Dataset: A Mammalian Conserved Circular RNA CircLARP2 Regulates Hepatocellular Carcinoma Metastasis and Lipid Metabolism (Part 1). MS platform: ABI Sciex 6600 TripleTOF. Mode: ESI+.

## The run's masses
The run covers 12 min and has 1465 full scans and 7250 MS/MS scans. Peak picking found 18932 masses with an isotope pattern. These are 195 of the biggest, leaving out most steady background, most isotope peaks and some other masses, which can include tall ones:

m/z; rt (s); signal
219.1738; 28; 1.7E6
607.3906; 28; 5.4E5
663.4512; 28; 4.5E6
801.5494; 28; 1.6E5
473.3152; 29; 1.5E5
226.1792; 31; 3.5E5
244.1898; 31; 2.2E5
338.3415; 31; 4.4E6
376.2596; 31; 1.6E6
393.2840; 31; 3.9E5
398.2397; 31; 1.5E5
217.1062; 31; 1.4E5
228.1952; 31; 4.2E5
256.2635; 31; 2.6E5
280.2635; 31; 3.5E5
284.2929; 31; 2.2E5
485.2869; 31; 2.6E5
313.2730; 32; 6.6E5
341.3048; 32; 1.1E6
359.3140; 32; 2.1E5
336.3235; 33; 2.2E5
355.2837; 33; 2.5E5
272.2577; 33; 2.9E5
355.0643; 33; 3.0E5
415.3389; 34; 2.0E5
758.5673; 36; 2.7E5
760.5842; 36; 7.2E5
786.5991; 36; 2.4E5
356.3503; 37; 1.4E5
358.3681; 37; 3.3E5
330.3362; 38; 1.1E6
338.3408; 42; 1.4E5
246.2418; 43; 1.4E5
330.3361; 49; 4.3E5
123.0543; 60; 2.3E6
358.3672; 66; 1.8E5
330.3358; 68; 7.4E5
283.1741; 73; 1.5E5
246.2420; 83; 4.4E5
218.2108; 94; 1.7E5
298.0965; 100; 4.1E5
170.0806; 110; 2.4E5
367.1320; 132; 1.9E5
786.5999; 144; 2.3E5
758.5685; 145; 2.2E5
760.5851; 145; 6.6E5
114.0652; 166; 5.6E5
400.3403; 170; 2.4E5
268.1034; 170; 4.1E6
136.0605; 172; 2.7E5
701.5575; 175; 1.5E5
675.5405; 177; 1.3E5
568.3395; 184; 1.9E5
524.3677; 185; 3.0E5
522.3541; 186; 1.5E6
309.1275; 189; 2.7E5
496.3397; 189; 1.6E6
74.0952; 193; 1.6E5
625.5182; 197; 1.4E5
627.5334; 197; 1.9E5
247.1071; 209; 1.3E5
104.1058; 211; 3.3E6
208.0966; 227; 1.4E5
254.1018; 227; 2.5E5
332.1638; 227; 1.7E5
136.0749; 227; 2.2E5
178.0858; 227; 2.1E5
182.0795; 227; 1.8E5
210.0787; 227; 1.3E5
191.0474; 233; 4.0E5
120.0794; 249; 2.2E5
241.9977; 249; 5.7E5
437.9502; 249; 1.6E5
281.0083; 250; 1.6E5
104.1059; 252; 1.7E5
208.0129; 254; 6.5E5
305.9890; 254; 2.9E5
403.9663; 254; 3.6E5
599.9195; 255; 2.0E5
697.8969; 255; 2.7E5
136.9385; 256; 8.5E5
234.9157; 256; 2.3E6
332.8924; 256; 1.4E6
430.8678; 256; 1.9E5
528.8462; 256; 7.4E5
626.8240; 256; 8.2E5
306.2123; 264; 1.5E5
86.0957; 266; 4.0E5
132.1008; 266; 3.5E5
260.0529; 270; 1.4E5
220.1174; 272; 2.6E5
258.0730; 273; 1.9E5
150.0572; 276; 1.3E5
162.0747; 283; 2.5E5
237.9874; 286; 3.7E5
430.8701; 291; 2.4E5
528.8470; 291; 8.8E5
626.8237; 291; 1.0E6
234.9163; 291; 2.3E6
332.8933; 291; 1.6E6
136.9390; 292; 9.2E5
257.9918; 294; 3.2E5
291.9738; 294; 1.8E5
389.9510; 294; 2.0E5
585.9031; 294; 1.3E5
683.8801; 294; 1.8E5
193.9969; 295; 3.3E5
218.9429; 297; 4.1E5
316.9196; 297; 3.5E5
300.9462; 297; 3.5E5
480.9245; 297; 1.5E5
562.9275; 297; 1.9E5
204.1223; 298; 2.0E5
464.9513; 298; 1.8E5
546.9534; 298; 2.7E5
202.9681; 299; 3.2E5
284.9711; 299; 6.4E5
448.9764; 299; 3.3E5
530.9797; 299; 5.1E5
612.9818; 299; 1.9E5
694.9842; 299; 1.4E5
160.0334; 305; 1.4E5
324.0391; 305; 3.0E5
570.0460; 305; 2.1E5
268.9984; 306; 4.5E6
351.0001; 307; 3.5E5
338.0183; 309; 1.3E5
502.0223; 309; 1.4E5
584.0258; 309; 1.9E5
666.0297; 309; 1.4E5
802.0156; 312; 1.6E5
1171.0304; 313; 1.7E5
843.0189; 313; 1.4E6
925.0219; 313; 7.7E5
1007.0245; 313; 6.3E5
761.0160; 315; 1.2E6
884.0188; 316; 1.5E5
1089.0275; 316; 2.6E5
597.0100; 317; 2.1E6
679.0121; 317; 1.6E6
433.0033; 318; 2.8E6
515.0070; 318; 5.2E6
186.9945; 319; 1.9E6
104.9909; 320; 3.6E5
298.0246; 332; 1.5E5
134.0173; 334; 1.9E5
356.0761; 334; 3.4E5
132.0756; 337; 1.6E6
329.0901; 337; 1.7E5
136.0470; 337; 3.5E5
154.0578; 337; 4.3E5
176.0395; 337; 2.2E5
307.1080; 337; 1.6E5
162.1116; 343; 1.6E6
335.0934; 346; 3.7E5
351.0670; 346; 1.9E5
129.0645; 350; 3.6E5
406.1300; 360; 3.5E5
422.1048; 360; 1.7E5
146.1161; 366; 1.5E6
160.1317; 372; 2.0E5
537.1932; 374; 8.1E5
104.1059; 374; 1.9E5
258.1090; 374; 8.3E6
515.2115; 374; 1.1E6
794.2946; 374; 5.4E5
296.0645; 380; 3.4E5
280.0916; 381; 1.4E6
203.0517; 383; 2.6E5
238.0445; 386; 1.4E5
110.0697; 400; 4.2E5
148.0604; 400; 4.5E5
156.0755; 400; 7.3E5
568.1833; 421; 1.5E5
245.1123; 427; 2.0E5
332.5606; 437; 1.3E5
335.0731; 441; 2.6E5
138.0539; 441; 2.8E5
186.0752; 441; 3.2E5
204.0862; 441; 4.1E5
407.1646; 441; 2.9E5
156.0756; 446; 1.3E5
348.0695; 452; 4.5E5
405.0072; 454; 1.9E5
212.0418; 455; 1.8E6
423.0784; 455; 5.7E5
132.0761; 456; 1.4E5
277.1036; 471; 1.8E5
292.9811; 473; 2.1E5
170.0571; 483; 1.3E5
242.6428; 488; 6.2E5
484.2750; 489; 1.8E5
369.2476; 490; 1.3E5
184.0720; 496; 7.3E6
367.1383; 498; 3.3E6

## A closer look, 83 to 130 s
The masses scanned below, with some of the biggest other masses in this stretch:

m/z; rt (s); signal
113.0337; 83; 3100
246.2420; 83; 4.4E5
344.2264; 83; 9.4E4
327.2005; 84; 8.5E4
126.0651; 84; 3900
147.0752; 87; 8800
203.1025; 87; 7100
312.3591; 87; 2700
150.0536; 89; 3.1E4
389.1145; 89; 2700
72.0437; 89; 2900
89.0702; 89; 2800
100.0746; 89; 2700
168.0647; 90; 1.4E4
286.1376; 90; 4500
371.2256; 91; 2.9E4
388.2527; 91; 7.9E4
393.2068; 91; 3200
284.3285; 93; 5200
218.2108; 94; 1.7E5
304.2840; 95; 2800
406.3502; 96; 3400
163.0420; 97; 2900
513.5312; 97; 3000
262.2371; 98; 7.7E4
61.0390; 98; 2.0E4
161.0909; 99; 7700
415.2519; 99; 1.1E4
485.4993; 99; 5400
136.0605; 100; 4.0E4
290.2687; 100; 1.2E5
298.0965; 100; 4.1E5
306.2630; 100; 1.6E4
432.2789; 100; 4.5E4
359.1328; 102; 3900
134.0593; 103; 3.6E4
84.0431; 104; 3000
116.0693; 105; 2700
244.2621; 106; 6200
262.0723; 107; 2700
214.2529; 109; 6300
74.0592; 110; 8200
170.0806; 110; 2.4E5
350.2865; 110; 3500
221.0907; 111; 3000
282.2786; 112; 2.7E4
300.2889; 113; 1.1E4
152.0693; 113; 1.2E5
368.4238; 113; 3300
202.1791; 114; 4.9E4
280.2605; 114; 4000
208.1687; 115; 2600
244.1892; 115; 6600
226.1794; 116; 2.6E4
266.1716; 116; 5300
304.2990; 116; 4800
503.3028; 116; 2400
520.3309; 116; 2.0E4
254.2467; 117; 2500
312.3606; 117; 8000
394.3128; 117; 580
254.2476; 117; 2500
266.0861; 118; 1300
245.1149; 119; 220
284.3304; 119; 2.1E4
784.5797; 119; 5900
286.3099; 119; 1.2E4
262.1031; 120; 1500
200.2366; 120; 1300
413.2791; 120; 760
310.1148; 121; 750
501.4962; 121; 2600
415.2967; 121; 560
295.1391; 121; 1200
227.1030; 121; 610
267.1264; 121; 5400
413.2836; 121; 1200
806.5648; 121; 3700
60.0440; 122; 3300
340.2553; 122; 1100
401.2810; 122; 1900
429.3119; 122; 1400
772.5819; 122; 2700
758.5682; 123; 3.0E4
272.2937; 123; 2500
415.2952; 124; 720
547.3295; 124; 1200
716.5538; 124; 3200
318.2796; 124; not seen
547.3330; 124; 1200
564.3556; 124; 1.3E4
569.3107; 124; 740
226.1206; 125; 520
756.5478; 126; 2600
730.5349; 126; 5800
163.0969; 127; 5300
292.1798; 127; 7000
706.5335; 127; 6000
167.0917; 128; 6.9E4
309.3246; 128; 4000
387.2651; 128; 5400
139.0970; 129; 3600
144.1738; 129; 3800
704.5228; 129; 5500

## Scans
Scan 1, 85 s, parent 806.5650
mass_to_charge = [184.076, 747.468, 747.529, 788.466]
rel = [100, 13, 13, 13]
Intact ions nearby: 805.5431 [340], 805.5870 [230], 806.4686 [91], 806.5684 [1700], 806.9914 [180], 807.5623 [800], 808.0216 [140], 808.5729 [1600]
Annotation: Ion C46H81NO8P+, likely [M+H]+ of C46H80NO8P; structure open. Confidence 0.81.
Fragment ions: 184.076 C12H10NO+; 747.529 C44H76O7P+ (loss of C2H5NO)

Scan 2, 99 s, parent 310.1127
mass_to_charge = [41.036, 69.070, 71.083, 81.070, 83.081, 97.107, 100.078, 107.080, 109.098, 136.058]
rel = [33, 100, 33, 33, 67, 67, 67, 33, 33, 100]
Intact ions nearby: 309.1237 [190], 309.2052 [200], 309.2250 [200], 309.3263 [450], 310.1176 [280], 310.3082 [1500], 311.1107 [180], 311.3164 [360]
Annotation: Tentative composition C11H20NO9+. The call may need more than this one scan. Some main peaks are unassigned, so the spectrum may be mixed.

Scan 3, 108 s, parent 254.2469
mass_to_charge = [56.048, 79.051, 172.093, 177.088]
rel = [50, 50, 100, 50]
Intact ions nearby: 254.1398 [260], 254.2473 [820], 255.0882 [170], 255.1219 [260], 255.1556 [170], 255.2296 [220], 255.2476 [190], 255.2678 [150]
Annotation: Tentative composition C16H32NO+. This scan alone may not settle the call. Some main peaks are unassigned, so the spectrum may be mixed.

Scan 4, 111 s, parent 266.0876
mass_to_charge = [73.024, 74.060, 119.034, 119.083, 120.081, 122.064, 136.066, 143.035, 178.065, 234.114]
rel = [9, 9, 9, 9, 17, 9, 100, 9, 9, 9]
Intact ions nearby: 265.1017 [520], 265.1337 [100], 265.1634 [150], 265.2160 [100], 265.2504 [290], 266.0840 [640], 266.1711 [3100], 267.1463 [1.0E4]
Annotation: [M+H]+ of C10H11N5O4; best candidate, uncertain: Adenosine dialdehyde, Nc1ncnc2c1ncn2C(C=O)OC(C=O)CO. Some main peaks are unassigned, so the spectrum may be mixed.

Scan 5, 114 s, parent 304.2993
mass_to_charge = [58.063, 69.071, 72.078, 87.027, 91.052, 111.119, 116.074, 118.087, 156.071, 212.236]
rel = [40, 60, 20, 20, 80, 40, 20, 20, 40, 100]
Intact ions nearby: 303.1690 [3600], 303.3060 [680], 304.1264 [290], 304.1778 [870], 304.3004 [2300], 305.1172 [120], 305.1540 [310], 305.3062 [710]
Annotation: Fragments with one fitting formula: 69.071 C5H9+.

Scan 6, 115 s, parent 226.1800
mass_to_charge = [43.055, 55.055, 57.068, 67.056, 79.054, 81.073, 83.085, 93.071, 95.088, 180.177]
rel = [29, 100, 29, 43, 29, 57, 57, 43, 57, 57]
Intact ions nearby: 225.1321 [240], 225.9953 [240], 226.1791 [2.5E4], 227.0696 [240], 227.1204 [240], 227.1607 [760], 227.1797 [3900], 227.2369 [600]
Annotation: Ion formula C13H24NO2+; adduct and structure open. Some main peaks are unassigned, so the spectrum may be mixed.

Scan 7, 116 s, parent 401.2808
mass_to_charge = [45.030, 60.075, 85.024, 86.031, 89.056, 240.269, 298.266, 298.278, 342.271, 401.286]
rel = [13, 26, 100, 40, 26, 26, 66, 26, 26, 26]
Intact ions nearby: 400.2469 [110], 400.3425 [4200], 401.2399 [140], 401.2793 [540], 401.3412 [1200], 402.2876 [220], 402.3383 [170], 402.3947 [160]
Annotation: Unknown. The spectrum may be mixed.

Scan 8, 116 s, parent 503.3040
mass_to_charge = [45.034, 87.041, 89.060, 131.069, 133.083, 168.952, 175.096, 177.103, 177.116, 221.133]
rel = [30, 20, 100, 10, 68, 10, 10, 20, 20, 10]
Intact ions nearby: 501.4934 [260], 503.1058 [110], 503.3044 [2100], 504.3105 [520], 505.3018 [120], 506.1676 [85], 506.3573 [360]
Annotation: [M+H]+ of C22H46O12; best candidate, uncertain: undecaethylene glycol, OCCOCCOCCOCCOCCOCCOCCOCCOCCOCCOCCO. Another ion of the same compound would help confirm this. Confidence 0.54.
Fragment ions: 45.034 C2H5O+; 89.060 C4H9O2+; 131.069 C6H11O3+; 175.096 C8H15O4+; 221.133 C17H17+

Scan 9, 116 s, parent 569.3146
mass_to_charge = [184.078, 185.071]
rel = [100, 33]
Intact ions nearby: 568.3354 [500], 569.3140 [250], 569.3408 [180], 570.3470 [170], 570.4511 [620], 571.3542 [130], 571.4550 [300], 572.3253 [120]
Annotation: Tentative composition C24H50NaO13+. Another ion of the same compound would help confirm this. The spectrum may be mixed.

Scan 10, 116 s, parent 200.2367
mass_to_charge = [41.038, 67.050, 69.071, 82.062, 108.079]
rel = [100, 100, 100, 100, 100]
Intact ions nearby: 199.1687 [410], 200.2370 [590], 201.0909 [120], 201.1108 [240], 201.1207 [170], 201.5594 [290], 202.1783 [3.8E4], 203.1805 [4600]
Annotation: Tentative composition C13H30N+. Some main peaks are unassigned, so the spectrum may be mixed.

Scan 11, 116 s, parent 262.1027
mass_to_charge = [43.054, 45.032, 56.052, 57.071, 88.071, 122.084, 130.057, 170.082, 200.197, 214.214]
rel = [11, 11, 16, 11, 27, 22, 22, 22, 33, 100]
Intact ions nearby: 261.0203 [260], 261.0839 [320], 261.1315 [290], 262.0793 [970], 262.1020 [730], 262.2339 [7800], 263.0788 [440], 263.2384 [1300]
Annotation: Fragments with one fitting formula: 57.071 C4H9+, 45.032 C2H5O+, 43.054 C3H7+. The spectrum may be mixed.

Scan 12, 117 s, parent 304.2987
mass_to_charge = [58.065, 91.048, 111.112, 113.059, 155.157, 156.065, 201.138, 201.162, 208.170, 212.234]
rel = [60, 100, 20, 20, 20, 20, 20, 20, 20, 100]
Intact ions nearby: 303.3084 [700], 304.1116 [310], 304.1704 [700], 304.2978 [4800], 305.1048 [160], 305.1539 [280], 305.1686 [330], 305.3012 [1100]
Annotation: Tentative composition C21H38N+. Some main peaks are unassigned, so the spectrum may be mixed.

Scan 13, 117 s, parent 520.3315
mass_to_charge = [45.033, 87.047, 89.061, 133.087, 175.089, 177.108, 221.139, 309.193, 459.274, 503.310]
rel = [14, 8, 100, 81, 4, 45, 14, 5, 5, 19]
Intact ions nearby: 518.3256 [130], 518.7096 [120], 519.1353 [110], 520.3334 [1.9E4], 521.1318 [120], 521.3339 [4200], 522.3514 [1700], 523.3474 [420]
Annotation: Comes out with scan 8, and the two masses fit one molecule, C22H46O12, as [M+H]+ there and [M+NH4]+ here. That would make the ion C22H50NO12+.

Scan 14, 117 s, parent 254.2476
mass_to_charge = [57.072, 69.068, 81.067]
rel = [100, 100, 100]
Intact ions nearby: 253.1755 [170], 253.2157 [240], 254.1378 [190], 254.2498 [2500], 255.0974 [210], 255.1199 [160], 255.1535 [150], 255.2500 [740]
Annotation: Tentative composition C16H32NO+. This scan alone may not settle the call.

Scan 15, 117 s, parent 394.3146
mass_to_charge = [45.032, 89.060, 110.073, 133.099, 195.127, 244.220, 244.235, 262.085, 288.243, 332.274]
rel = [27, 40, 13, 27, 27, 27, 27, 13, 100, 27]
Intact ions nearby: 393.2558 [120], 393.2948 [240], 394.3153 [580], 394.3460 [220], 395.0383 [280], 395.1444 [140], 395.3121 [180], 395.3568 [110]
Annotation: Fragments with one fitting formula: 89.060 C4H9O2+, 45.032 C2H5O+. Possible markers: 89.060 (polyethylene glycol unit). The spectrum may be mixed.

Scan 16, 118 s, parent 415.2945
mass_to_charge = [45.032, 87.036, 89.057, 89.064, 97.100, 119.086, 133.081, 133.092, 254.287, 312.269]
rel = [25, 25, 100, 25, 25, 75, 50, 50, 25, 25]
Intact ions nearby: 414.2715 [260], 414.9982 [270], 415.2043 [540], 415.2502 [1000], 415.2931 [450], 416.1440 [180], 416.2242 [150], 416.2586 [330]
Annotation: Fragments with one fitting formula: 119.086 C9H11+, 97.100 C7H13+, 45.032 C2H5O+. The spectrum may be mixed.

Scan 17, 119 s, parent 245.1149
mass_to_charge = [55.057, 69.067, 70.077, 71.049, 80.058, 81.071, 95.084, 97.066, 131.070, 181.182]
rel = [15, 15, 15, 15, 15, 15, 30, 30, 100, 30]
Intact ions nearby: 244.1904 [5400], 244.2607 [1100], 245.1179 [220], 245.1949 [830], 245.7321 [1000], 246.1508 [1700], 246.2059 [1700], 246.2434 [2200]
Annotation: Fragments with one fitting formula: 97.066 C6H9O+, 81.071 C6H9+. Tentative formulas, best first: C15H17O3+, score 0.12.

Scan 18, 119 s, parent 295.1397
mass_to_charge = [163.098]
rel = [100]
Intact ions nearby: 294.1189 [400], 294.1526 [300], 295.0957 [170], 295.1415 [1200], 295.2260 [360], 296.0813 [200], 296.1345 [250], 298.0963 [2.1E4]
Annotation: Neutral losses: C5H8O4 to 163.098. Tentative formulas, best first: C13H19N4O4+, score 0.45.

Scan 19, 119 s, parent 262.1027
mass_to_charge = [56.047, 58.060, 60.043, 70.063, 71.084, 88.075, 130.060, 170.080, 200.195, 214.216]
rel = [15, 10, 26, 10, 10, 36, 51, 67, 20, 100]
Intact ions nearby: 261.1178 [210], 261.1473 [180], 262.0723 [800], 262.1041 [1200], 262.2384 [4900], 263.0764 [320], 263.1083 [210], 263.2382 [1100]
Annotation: Neutral losses: C5H8O4 to 130.060. Fragments with one fitting formula: 88.075 C4H10NO+, 71.084 C5H11+. The spectrum may be mixed.

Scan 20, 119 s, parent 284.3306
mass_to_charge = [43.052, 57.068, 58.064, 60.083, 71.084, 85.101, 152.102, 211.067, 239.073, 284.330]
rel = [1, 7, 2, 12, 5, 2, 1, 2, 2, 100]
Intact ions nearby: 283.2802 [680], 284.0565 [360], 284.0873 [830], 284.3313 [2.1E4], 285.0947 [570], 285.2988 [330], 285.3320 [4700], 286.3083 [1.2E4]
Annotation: Ion formula C19H42N+; adduct and structure open.

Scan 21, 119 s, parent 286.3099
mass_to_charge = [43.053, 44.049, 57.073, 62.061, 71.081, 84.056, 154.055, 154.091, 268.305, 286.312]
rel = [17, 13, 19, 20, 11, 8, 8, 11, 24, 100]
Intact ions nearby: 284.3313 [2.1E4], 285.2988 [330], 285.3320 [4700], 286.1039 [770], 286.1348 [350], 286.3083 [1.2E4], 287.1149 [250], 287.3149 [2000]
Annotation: Tentative composition C18H40NO+.

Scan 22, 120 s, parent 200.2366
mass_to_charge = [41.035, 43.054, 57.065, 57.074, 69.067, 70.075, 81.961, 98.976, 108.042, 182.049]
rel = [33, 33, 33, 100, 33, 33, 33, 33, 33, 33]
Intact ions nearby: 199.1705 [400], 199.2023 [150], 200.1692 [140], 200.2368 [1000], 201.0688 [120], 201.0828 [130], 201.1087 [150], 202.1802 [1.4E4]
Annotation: Tentative composition C13H30N+. Some main peaks are unassigned, so the spectrum may be mixed.

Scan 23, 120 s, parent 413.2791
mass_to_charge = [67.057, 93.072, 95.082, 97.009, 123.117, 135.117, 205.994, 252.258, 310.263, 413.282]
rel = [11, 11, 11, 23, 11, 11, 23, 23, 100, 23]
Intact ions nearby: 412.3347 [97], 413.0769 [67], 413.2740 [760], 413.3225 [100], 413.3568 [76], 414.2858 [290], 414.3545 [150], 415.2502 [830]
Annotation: Fragments with one fitting formula: 135.117 C10H15+, 123.117 C9H15+.

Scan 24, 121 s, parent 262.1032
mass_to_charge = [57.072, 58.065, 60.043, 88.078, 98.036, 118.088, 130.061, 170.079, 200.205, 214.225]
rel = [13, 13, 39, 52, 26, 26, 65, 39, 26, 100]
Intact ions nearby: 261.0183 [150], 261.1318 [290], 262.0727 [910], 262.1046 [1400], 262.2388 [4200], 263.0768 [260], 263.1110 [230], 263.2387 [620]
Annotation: Neutral losses: C5H8O4 to 130.061. Fragments with one fitting formula: 58.065 C3H8N+. The spectrum may be mixed.

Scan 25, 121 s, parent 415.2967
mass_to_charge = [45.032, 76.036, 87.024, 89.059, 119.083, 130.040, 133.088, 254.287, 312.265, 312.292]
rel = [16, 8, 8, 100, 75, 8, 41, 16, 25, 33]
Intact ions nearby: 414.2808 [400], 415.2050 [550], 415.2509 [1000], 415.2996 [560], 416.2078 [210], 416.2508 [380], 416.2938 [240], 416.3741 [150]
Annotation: Fragments with one fitting formula: 89.059 C4H9O2+, 45.032 C2H5O+. Possible markers: 89.059 (polyethylene glycol unit). The spectrum may be mixed.

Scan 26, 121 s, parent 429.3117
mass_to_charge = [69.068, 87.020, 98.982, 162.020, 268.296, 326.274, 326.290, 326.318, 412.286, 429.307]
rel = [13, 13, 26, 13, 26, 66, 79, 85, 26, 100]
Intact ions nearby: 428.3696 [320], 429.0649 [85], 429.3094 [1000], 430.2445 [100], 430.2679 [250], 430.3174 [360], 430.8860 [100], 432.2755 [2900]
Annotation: Neutral losses: NH3 to 412.286. Fragments with one fitting formula: 69.068 C5H9+.

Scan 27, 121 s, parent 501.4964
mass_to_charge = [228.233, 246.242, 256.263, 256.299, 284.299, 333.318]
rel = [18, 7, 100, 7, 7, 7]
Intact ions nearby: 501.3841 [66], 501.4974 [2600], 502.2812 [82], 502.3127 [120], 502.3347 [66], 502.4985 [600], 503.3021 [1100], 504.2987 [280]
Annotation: Tentative formulas, best first: C30H65N2O3+, score 0.20.

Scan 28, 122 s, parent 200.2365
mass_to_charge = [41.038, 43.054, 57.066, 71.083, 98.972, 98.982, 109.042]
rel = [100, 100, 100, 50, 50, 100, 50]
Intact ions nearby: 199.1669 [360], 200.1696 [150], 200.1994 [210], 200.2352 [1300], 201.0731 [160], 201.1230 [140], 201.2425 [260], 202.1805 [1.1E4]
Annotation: Tentative composition C13H30N+. This scan alone may not settle the call. Some main peaks are unassigned, so the spectrum may be mixed.

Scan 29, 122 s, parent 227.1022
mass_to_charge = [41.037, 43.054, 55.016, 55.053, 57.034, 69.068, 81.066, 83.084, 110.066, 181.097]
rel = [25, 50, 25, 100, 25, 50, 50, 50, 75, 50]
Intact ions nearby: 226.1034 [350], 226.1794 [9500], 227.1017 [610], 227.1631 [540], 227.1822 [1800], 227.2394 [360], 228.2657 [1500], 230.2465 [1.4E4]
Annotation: Tentative composition C10H15N2O4+. The call may need more than this one scan. Confidence 0.69. The spectrum may be mixed.
Fragment ions: 41.037 C3H5+; 43.054 C3H7+; 55.016 C3H3O+; 55.053 C4H7+; 57.034 C3H5O+; 69.068 C5H9+; 181.097 C9H13N2O2+ (loss of CH2O2)

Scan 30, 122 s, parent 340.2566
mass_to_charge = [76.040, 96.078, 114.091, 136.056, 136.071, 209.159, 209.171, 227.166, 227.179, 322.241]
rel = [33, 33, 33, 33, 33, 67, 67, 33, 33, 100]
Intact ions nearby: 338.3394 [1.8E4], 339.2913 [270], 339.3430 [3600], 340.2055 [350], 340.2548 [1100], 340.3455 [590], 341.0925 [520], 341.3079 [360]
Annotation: Ion formula C18H34N3O3+; adduct and structure open. This scan alone may not settle the call. The spectrum may be mixed.

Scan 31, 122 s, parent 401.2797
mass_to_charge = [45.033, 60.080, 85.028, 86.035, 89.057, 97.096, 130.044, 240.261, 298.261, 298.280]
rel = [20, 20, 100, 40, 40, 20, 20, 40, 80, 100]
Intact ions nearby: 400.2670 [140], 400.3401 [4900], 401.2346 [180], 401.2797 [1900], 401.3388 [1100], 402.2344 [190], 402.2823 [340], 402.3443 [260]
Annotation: Fragments with one fitting formula: 60.080 C3H10N+, 45.033 C2H5O+.

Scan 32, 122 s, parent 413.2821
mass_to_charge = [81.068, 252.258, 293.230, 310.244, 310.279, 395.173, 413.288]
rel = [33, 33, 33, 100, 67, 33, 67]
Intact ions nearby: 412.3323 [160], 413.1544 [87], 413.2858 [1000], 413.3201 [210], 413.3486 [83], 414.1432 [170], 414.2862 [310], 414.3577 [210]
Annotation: Tentative composition C20H44O6P+. What was isolated is the M+2 isotope of that ion.

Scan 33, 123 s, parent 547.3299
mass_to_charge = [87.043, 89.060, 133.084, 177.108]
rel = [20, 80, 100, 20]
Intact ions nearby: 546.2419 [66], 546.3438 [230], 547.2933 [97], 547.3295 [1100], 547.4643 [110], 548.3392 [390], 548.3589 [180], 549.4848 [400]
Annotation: Appears at about the same time as scan 9, and together they fit one molecule, C24H50O13, as [M+Na]+ there and [M+H]+ here. [M+H]+ of C24H50O13, probably dodecaethylene glycol, OCCOCCOCCOCCOCCOCCOCCOCCOCCOCCOCCOCCO. Confidence 0.84.
Fragment ions: 87.043 C4H7O2+; 89.060 C4H9O2+; 133.084 C6H13O3+
Chance of each structure for C24H50O13 [M+H]+: dodecaethylene glycol, OCCOCCOCCOCCOCCOCCOCCOCCOCCOCCOCCOCCO: 0.84; none of these: 0.16

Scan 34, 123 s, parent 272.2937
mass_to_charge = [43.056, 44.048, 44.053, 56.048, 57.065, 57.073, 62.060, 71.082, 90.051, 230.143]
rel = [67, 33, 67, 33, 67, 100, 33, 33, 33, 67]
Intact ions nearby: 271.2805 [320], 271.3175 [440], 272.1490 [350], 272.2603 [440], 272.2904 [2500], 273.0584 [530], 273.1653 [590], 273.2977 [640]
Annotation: Tentative composition C17H38NO+. This scan alone may not settle the call. Some main peaks are unassigned, so the spectrum may be mixed.

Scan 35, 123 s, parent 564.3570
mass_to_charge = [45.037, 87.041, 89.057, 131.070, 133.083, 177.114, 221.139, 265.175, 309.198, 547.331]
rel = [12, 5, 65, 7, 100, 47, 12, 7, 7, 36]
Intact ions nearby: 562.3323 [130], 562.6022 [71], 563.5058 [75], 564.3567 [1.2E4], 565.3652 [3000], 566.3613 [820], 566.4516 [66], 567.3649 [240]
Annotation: Comes out with scan 33, and the two masses fit one molecule, C24H50O13, as [M+H]+ there and [M+NH4]+ here. The ion is then C24H54NO13+.

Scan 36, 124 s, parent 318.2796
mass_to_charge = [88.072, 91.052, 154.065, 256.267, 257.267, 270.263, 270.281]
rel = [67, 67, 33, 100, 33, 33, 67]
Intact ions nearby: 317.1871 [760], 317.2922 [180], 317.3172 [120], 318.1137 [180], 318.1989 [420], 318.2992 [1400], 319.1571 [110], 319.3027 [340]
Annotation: Tentative composition C21H36NO+. This scan alone may not settle the call.

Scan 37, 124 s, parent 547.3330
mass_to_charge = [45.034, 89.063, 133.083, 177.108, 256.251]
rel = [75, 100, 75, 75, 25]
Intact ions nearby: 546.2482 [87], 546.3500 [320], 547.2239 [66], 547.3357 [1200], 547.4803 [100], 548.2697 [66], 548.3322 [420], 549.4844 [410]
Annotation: Ion formula C24H51O13+; adduct and structure open. This scan alone may not settle the call. Some main peaks are unassigned, so the spectrum may be mixed.

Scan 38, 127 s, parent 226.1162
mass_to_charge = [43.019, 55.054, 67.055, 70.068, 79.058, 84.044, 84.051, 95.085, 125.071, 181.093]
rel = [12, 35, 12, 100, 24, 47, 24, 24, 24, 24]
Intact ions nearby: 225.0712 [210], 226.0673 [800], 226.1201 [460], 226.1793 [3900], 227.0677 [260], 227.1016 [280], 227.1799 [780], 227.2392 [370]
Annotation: Fragments with one fitting formula: 84.044 C4H6NO+, 67.055 C5H7+, 55.054 C4H7+. Possible markers: 84.044 (glutamate or glutamine fragment).

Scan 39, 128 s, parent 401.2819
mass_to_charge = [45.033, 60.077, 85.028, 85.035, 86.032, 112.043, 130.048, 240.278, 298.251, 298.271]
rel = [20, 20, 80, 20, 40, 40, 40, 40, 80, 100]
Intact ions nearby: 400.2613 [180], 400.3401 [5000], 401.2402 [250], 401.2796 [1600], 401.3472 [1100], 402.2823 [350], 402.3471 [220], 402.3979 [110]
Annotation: Fragments with one fitting formula: 45.033 C2H5O+. Tentative formulas, best first: C21H41N2O3S+, score 0.11. The spectrum may be mixed.

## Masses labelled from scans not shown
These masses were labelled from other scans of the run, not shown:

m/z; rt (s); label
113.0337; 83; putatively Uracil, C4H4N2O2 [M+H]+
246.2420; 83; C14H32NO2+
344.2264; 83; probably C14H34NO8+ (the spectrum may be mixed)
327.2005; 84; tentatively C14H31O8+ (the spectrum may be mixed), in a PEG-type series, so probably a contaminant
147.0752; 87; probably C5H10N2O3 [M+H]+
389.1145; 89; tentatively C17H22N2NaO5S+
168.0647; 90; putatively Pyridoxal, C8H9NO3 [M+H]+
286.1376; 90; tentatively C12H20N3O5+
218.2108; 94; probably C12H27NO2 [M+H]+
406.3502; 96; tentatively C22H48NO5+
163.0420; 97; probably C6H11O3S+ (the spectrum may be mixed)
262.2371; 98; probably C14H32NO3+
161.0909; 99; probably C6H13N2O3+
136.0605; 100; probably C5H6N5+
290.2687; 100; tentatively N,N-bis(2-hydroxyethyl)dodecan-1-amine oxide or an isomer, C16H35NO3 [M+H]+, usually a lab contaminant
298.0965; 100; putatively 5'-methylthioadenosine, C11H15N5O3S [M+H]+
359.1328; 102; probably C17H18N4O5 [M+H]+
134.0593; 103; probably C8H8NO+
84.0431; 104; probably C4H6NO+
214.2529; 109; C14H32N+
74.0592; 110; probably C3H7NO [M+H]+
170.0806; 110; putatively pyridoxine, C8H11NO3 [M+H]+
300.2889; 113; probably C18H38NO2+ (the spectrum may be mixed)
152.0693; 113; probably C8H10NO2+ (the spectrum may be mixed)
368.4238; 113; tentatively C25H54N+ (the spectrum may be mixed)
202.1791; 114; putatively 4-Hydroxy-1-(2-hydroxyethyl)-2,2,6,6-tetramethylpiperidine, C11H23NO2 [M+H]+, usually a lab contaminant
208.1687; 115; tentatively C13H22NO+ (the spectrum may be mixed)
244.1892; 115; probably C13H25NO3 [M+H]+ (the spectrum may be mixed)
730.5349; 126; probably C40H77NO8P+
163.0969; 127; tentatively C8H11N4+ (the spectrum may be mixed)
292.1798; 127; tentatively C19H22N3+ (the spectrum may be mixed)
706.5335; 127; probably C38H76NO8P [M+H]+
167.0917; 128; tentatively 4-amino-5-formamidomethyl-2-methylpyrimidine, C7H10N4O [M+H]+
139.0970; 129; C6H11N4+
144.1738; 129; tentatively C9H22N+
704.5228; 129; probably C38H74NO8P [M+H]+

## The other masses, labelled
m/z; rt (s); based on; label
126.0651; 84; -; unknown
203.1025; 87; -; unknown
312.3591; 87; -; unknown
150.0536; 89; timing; probably [M+H-H2O]+ of the molecule that gives 168.0647 (putatively Pyridoxal)
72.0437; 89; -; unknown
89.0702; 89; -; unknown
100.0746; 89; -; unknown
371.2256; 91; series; likely an ethoxylated polymer, one of a series 44.026 Da apart in neutral mass
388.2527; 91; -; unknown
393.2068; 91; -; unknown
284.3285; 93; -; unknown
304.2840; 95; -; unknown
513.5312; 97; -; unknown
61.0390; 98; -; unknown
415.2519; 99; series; likely an ethoxylated polymer, one of a series 44.026 Da apart in neutral mass
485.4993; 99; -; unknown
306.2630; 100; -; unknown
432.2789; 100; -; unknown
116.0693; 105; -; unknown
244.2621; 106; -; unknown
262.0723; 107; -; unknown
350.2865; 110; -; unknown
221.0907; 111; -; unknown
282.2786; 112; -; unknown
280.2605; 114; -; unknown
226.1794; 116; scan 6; probably C13H24NO2+ (the spectrum may be mixed)
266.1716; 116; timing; probably [M+Na]+ of the molecule that gives 244.1892 (C13H25NO3)
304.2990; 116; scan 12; tentatively C21H38N+ (the spectrum may be mixed)
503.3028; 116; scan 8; tentatively undecaethylene glycol, C22H46O12 [M+H]+, usually a lab contaminant
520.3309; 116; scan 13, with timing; probably [M+NH4]+ of the molecule that gives 503.3028 (tentatively undecaethylene glycol), usually a lab contaminant
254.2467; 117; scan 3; tentatively C16H32NO+ (the spectrum may be mixed)
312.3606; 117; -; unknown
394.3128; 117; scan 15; unknown
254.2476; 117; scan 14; tentatively C16H32NO+
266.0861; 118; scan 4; tentatively Adenosine dialdehyde, C10H11N5O4 [M+H]+ (the spectrum may be mixed)
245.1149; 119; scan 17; unknown
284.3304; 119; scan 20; probably C19H42N+
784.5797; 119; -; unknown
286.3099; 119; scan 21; tentatively C18H40NO+
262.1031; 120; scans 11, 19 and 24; unknown
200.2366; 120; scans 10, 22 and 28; tentatively C13H30N+ (the spectrum may be mixed)
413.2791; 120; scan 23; unknown
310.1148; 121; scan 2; tentatively C11H20NO9+ (the spectrum may be mixed)
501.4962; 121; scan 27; unknown
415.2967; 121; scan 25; unknown
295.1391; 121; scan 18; unknown
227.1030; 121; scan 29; tentatively C10H15N2O4+ (the spectrum may be mixed)
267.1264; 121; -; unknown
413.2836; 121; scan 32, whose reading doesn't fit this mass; unknown
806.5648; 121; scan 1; probably C46H80NO8P [M+H]+
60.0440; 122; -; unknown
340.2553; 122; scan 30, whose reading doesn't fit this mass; unknown
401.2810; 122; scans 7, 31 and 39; unknown
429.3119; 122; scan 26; unknown
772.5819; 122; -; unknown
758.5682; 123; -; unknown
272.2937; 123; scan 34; tentatively C17H38NO+ (the spectrum may be mixed)
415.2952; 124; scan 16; unknown
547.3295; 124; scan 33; likely dodecaethylene glycol, C24H50O13 [M+H]+, usually a lab contaminant
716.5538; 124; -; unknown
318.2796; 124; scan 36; tentatively C21H36NO+ (not in the survey scan, so doubtful)
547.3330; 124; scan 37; probably C24H51O13+ (the spectrum may be mixed)
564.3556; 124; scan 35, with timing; probably [M+NH4]+ of the molecule that gives 547.3295 (likely dodecaethylene glycol), usually a lab contaminant
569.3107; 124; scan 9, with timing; probably [M+Na]+ of the molecule that gives 547.3295 (likely dodecaethylene glycol), usually a lab contaminant
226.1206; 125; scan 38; unknown
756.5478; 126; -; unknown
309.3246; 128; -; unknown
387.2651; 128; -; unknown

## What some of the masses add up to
- At 90 s, 2 masses probably come from one molecule, putatively Pyridoxal (C8H9NO3): 168.0647 [M+H]+ and 150.0536 [M+H-H2O]+.
- At 115 s, 2 masses probably come from one molecule, C13H25NO3: 244.1892 [M+H]+ and 266.1716 [M+Na]+.
- At 116 s, 2 masses probably come from one molecule, tentatively undecaethylene glycol (C22H46O12), usually a lab contaminant: 503.3028 [M+H]+ and 520.3309 [M+NH4]+.
- At 124 s, 3 masses probably come from one molecule, likely dodecaethylene glycol (C24H50O13), usually a lab contaminant: 547.3295 [M+H]+, 569.3107 [M+Na]+ and 564.3556 [M+NH4]+.